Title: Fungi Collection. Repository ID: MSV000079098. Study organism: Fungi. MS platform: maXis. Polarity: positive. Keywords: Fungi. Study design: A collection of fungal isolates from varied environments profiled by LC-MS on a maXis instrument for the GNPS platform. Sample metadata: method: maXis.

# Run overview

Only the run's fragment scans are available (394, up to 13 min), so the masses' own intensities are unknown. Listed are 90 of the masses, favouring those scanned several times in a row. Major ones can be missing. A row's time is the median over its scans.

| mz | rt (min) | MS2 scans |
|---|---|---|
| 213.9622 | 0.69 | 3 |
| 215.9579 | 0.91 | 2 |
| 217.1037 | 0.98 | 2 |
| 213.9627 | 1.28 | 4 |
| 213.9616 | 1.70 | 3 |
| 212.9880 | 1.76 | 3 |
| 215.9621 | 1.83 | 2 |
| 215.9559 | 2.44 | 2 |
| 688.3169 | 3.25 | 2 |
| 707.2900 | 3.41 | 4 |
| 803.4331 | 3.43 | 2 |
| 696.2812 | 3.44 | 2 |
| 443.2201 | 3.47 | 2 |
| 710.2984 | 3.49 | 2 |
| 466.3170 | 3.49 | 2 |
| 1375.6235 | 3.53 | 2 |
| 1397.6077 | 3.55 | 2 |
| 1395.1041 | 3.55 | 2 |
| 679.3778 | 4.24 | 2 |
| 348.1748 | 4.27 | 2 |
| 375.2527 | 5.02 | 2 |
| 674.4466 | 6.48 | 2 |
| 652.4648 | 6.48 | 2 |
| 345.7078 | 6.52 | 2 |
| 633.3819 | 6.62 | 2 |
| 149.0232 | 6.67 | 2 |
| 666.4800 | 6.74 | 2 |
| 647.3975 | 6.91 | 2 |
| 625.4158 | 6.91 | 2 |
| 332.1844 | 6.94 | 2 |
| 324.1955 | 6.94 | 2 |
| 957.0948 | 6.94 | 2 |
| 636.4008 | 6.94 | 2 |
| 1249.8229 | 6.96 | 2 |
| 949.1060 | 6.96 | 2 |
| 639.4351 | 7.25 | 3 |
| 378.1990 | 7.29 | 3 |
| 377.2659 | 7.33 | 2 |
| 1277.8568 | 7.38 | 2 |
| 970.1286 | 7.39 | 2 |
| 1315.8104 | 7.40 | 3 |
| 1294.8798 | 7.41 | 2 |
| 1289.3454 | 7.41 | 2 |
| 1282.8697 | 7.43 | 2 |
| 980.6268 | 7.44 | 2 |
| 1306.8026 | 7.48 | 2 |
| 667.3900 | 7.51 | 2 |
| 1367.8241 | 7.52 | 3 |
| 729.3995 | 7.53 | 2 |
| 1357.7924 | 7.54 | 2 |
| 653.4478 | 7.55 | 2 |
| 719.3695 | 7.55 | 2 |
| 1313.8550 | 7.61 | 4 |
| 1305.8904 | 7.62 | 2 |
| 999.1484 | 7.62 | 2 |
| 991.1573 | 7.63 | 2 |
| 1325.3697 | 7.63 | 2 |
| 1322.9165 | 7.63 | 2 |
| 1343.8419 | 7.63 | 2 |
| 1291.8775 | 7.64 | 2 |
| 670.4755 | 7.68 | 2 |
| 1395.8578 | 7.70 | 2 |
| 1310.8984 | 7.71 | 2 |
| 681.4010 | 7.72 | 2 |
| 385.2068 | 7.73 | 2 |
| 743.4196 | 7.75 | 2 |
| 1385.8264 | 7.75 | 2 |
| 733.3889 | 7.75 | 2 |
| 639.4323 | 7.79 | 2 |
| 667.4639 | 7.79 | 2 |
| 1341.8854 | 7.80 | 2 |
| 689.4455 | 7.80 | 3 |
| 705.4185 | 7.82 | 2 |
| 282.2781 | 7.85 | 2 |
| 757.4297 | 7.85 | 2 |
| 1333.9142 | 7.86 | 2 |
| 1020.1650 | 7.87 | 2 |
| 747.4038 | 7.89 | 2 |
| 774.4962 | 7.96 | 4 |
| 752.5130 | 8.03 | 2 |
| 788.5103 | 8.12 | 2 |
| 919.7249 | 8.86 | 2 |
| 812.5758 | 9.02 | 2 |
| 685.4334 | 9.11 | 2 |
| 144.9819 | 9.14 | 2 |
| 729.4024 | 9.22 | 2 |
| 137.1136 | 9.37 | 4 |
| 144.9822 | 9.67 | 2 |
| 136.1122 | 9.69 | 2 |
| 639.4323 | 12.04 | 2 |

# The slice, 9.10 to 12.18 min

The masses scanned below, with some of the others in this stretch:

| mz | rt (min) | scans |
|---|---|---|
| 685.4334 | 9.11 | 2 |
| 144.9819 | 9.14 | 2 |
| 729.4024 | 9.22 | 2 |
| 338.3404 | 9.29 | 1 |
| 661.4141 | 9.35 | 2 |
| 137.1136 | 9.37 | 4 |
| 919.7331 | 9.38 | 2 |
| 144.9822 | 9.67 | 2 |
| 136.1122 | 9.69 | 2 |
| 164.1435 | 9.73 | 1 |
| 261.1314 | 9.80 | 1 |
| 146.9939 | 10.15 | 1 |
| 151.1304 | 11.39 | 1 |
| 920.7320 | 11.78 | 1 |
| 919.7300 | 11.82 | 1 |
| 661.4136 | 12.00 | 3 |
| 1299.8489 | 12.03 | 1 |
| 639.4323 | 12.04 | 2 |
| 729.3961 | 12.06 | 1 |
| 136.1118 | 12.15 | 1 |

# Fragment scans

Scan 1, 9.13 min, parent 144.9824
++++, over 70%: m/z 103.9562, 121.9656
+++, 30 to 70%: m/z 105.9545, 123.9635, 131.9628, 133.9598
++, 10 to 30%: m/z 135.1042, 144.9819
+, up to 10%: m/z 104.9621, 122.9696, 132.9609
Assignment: Reads as inorganic or metal-containing ion.

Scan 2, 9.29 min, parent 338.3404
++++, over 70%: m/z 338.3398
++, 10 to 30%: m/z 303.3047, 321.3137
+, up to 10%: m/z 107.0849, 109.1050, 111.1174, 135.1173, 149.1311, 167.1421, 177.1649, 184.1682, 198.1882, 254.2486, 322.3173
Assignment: Likely formula C22H43NO ([M+H]+, ion C22H44NO+). Likely class: Fatty Acyls.
Fragment ions: 107.0849 = C8H11+ | 111.1174 = C8H15+ | 135.1173 = C10H15+ | 149.1311 = C11H17+ | 167.1421 = C11H19O+ | 177.1649 = C13H21+ | 184.1682 = C11H22NO+ | 254.2486 = C16H32NO+ (loss of C6H12) | 303.3047 = C22H39+ (loss of H2O + NH3) | 321.3137 = C22H41O+ (loss of NH3) | 338.3398 = C22H44NO+ (precursor)

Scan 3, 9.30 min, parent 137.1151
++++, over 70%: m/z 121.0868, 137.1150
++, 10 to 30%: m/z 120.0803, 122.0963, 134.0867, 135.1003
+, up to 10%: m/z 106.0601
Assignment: Tentative composition C9H14N+. The selected precursor is its M+1 isotope peak.

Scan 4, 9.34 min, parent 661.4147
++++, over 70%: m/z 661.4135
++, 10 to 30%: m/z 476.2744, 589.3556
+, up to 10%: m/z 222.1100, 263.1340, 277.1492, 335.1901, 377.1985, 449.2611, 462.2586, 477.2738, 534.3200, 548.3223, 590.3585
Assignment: Likely formula C33H58N4O8 ([M+Na]+, ion C33H58N4NaO8+). Likely class: Peptidomimetics.
Fragment ions: 477.2738 = C24H37N4O6+ | 661.4135 = C33H58N4NaO8+ (precursor)
Candidates for C33H58N4O8 [M+Na]+, with the chance of each: CC(C)CC1NC(=O)C(C(C)C)NC(=O)CC(C)COC(=O)C(CC(C)C)N(C)C(=O)C(C(C)C)NC(=O)C(C(C)C)OC1=O 7% | Sporidesmolide-I, CC(C)CC1N=C(O)C(C(C)C)N=C(O)C(C(C)C)OC(=O)C(CC(C)C)N(C)C(=O)C(C(C)C)N=C(O)C(C(C)C)OC1=O 5% | not listed 88%

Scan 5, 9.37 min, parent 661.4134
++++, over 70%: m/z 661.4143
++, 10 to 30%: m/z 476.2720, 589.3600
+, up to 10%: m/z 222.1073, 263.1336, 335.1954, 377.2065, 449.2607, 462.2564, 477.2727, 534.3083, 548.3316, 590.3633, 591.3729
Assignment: Likely formula C33H58N4O8 ([M+Na]+, ion C33H58N4NaO8+).
Fragment ions: 222.1073 = C7H16N3O5+ | 661.4143 = C33H58N4NaO8+ (precursor)
Candidates for C33H58N4O8 [M+Na]+, with the chance of each: CC(C)CC1NC(=O)C(C(C)C)NC(=O)CC(C)COC(=O)C(CC(C)C)N(C)C(=O)C(C(C)C)NC(=O)C(C(C)C)OC1=O 7% | Sporidesmolide-I, CC(C)CC1N=C(O)C(C(C)C)N=C(O)C(C(C)C)OC(=O)C(CC(C)C)N(C)C(=O)C(C(C)C)N=C(O)C(C(C)C)OC1=O 5% | not listed 88%

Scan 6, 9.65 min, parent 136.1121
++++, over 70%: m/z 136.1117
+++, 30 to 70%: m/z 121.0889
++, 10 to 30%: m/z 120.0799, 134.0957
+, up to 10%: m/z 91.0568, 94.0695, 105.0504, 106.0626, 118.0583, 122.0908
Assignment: Ion formula C9H14N+; adduct and structure open. Likely class: Pyridines and derivatives.
Fragment ions: 120.0799 = C8H10N+ (loss of CH4) | 136.1117 = C9H14N+ (precursor)

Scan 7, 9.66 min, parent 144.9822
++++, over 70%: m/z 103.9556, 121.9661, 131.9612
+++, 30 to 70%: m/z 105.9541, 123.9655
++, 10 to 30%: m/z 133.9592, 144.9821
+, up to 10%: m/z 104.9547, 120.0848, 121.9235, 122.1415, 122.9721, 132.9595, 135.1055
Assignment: Reads as inorganic or metal-containing ion.

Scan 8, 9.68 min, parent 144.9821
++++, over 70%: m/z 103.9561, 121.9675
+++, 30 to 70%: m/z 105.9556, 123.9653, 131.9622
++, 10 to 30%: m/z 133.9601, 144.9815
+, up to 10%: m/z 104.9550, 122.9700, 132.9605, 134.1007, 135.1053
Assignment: Reads as inorganic or metal-containing ion.

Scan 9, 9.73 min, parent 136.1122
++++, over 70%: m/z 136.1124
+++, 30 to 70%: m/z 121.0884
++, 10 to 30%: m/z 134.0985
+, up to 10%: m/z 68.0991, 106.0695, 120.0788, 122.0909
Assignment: Ion formula C9H14N+; adduct and structure open. This scan alone may not settle the call.

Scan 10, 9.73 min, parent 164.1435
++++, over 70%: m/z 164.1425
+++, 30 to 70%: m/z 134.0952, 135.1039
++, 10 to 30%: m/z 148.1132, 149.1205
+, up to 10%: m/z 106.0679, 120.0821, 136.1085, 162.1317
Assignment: Likely formula C11H17N ([M+H]+, ion C11H18N+).
Fragment ions: 120.0821 = C8H10N+ (loss of C3H8) | 134.0952 = C9H12N+ (loss of C2H6) | 148.1132 = C10H14N+ (loss of CH4) | 164.1425 = C11H18N+ (precursor)

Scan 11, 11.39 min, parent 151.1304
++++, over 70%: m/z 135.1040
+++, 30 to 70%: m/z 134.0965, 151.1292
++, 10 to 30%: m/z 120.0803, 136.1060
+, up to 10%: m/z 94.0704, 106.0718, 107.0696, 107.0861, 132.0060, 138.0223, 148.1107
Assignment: Low-mass fragments fit 107.0696 C4H11O3+. No formula scored well. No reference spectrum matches.

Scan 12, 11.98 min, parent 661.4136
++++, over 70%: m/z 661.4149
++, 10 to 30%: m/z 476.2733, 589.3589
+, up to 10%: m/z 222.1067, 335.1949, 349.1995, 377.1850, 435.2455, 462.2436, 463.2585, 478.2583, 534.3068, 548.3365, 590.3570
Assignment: Tentative composition C33H58N4NaO8+.
Fragment ions: 222.1067 = C7H16N3O5+ | 463.2585 = C23H35N4O6+ | 478.2583 = C24H36N3O7+ | 661.4149 = C33H58N4NaO8+ (precursor)
Candidates for C33H58N4O8 [M+Na]+, with the chance of each: CC(C)CC1NC(=O)C(C(C)C)NC(=O)CC(C)COC(=O)C(CC(C)C)N(C)C(=O)C(C(C)C)NC(=O)C(C(C)C)OC1=O 21% | not listed 79%

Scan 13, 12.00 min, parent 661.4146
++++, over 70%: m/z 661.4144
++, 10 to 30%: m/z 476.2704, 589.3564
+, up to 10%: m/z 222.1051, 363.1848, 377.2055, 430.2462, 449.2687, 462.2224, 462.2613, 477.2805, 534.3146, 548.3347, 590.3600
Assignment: Likely formula C33H58N4O8 ([M+Na]+, ion C33H58N4NaO8+).
Fragment ions: 430.2462 = C21H36NO8+ | 462.2224 = C21H33N3NaO7+ | 661.4144 = C33H58N4NaO8+ (precursor)
Candidates for C33H58N4O8 [M+Na]+, with the chance of each: CC(C)CC1NC(=O)C(C(C)C)NC(=O)CC(C)COC(=O)C(CC(C)C)N(C)C(=O)C(C(C)C)NC(=O)C(C(C)C)OC1=O 7% | Sporidesmolide-I, CC(C)CC1N=C(O)C(C(C)C)N=C(O)C(C(C)C)OC(=O)C(CC(C)C)N(C)C(=O)C(C(C)C)N=C(O)C(C(C)C)OC1=O 5% | not listed 88%

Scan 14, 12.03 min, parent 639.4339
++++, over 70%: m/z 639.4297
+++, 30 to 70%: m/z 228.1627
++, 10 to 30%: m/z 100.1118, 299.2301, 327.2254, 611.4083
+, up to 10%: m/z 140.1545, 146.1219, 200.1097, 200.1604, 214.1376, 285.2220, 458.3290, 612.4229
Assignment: Tentative composition C33H59N4O8+.
Fragment ions: 100.1118 = C6H14N+ | 285.2220 = C20H29O+ | 299.2301 = C16H31N2O3+ | 612.4229 = C32H58N3O8+ (loss of HCN) | 639.4297 = C33H59N4O8+ (precursor)
Candidates for C33H58N4O8 [M+H]+, with the chance of each: CC(C)CC1NC(=O)C(C(C)C)NC(=O)CC(C)COC(=O)C(CC(C)C)N(C)C(=O)C(C(C)C)NC(=O)C(C(C)C)OC1=O 40% | Sporidesmolide-I, CC(C)CC1N=C(O)C(C(C)C)N=C(O)C(C(C)C)OC(=O)C(CC(C)C)N(C)C(=O)C(C(C)C)N=C(O)C(C(C)C)OC1=O 5% | not listed 55%

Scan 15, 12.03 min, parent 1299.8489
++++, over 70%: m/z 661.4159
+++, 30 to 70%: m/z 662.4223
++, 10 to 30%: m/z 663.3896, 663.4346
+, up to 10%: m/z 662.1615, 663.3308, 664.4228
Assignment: Tentative composition C66H116N8NaO16+. Another ion of the same compound would help confirm this. Much of the strong signal is not assigned to this ion.

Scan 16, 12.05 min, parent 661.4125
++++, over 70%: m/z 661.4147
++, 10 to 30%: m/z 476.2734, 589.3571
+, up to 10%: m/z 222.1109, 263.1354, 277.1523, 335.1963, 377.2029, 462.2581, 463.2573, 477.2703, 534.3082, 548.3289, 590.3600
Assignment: Likely formula C33H58N4O8 ([M+Na]+, ion C33H58N4NaO8+). Likely class: Peptidomimetics.
Fragment ions: 463.2573 = C23H35N4O6+ | 661.4147 = C33H58N4NaO8+ (precursor)
Candidates for C33H58N4O8 [M+Na]+, with the chance of each: CC(C)CC1NC(=O)C(C(C)C)NC(=O)CC(C)COC(=O)C(CC(C)C)N(C)C(=O)C(C(C)C)NC(=O)C(C(C)C)OC1=O 7% | Sporidesmolide-I, CC(C)CC1N=C(O)C(C(C)C)N=C(O)C(C(C)C)OC(=O)C(CC(C)C)N(C)C(=O)C(C(C)C)N=C(O)C(C(C)C)OC1=O 5% | not listed 88%

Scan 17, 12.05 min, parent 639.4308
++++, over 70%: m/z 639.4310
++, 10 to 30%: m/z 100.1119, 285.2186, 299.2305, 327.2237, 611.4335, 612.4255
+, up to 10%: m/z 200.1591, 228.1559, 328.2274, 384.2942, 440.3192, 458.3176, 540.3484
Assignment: Tentative composition C33H59N4O8+.
Fragment ions: 100.1119 = C6H14N+ | 299.2305 = C16H31N2O3+ | 327.2237 = C12H31N4O6+ | 440.3192 = C21H46NO8+ | 611.4335 = C32H59N4O7+ (loss of CO) | 612.4255 = C32H58N3O8+ (loss of HCN) | 639.4310 = C33H59N4O8+ (precursor)
Candidates for C33H58N4O8 [M+H]+, with the chance of each: CC(C)CC1NC(=O)C(C(C)C)NC(=O)CC(C)COC(=O)C(CC(C)C)N(C)C(=O)C(C(C)C)NC(=O)C(C(C)C)OC1=O 38% | Sporidesmolide-I, CC(C)CC1N=C(O)C(C(C)C)N=C(O)C(C(C)C)OC(=O)C(CC(C)C)N(C)C(=O)C(C(C)C)N=C(O)C(C(C)C)OC1=O 13% | not listed 49%

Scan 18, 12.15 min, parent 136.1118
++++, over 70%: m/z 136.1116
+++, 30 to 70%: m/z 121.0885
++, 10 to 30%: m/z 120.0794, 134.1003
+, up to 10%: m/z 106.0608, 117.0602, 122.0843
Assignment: Candidate ion formulas, none certain: C9H14N+ 0.67. Top candidate: [M+H]+ of C9H13N. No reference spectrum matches.

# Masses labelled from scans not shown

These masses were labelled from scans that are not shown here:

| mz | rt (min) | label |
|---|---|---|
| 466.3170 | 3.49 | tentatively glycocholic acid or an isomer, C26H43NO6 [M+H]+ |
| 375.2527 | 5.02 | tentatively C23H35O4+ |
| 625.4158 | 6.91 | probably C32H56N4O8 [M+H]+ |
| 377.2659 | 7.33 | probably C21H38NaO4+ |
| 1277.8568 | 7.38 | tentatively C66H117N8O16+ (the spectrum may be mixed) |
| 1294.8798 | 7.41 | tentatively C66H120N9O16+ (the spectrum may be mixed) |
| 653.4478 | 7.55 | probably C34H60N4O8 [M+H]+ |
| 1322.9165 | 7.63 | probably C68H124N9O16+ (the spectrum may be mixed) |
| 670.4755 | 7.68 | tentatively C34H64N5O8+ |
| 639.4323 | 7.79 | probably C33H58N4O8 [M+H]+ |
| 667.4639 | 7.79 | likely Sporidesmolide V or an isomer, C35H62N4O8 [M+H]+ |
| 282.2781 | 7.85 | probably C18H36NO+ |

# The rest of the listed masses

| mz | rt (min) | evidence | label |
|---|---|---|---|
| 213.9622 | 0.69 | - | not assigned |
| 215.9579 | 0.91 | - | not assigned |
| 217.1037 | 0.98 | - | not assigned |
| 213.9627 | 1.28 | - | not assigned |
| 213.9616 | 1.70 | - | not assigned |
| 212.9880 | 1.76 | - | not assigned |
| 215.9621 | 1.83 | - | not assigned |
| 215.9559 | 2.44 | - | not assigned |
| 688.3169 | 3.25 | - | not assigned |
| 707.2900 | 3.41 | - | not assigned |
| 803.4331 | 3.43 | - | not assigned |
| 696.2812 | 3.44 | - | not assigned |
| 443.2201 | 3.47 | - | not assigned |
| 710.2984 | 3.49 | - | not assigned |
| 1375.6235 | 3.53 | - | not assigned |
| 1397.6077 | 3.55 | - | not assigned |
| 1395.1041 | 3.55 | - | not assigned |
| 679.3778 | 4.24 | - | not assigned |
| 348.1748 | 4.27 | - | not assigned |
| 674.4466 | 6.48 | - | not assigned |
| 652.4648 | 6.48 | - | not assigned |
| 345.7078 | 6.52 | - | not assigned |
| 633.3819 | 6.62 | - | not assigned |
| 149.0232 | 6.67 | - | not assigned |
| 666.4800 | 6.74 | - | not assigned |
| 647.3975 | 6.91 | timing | probably [M+Na]+ of the molecule that gives 625.4158 (C32H56N4O8) |
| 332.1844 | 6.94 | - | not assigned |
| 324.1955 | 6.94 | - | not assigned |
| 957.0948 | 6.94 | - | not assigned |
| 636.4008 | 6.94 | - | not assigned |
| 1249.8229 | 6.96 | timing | probably [2M+H]+ of the molecule that gives 625.4158 (C32H56N4O8) |
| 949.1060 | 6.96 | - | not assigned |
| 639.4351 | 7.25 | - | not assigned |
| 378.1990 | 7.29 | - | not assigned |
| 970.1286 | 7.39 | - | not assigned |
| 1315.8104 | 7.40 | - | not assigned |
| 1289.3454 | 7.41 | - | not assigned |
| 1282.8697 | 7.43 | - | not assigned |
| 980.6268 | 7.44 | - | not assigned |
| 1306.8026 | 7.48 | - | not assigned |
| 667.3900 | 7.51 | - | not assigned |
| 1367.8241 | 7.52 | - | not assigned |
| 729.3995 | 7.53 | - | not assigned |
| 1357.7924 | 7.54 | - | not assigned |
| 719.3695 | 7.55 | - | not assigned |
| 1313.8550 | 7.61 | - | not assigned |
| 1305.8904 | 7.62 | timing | probably [2M+H]+ of the molecule that gives 653.4478 (C34H60N4O8) |
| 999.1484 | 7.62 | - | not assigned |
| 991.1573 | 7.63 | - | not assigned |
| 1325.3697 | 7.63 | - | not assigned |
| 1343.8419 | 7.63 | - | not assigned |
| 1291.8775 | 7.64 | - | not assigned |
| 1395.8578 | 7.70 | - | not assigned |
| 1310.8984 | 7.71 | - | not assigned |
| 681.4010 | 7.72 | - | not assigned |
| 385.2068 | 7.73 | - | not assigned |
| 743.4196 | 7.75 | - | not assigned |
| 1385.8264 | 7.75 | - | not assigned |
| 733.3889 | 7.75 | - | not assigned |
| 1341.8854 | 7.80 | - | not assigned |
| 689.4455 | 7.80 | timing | probably [M+Na]+ of the molecule that gives 667.4639 (likely Sporidesmolide V or an isomer) |
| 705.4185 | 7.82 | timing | probably [M+K]+ of the molecule that gives 667.4639 (likely Sporidesmolide V or an isomer) |
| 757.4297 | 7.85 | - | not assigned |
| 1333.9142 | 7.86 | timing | probably [2M+H]+ of the molecule that gives 667.4639 (likely Sporidesmolide V or an isomer) |
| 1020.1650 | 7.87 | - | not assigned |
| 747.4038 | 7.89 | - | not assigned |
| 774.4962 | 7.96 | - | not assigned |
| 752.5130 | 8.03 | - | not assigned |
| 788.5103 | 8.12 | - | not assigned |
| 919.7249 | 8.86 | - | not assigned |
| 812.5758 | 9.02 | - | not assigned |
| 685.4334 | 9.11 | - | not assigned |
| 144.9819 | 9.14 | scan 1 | probably an inorganic or metal-containing ion |
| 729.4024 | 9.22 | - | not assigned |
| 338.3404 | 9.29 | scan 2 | probably C22H43NO [M+H]+ |
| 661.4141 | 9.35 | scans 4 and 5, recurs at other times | probably C33H58N4O8 [M+Na]+ (perhaps background, or a peak's tail) |
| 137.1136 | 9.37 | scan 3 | perhaps an isotope peak of C9H14N+ |
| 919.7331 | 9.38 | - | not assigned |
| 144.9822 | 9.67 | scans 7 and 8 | probably an inorganic or metal-containing ion |
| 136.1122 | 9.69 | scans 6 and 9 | C9H14N+ |
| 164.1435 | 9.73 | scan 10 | probably C11H17N [M+H]+ |
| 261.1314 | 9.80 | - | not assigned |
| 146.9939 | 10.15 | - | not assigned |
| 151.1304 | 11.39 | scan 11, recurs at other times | not assigned (perhaps background, or a peak's tail) |
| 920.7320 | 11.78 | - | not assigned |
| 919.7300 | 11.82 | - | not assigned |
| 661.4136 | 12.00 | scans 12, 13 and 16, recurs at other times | probably C33H58N4O8 [M+Na]+ (perhaps background, or a peak's tail) |
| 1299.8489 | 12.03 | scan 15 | tentatively C66H116N8NaO16+ (the spectrum may be mixed) |
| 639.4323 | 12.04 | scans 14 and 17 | tentatively C33H59N4O8+ |
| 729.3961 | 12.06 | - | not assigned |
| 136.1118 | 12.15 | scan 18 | not assigned |

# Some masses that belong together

- At 6.91 min, 3 masses probably come from one molecule, C32H56N4O8: 625.4158 [M+H]+, 647.3975 [M+Na]+ and 1249.8229 [2M+H]+.
- At 7.55 min, 2 masses probably come from one molecule, C34H60N4O8: 653.4478 [M+H]+ and 1305.8904 [2M+H]+.
- At 7.79 min, 4 masses probably come from one molecule, likely Sporidesmolide V or an isomer (C35H62N4O8): 667.4639 [M+H]+, 689.4455 [M+Na]+, 705.4185 [M+K]+ and 1333.9142 [2M+H]+.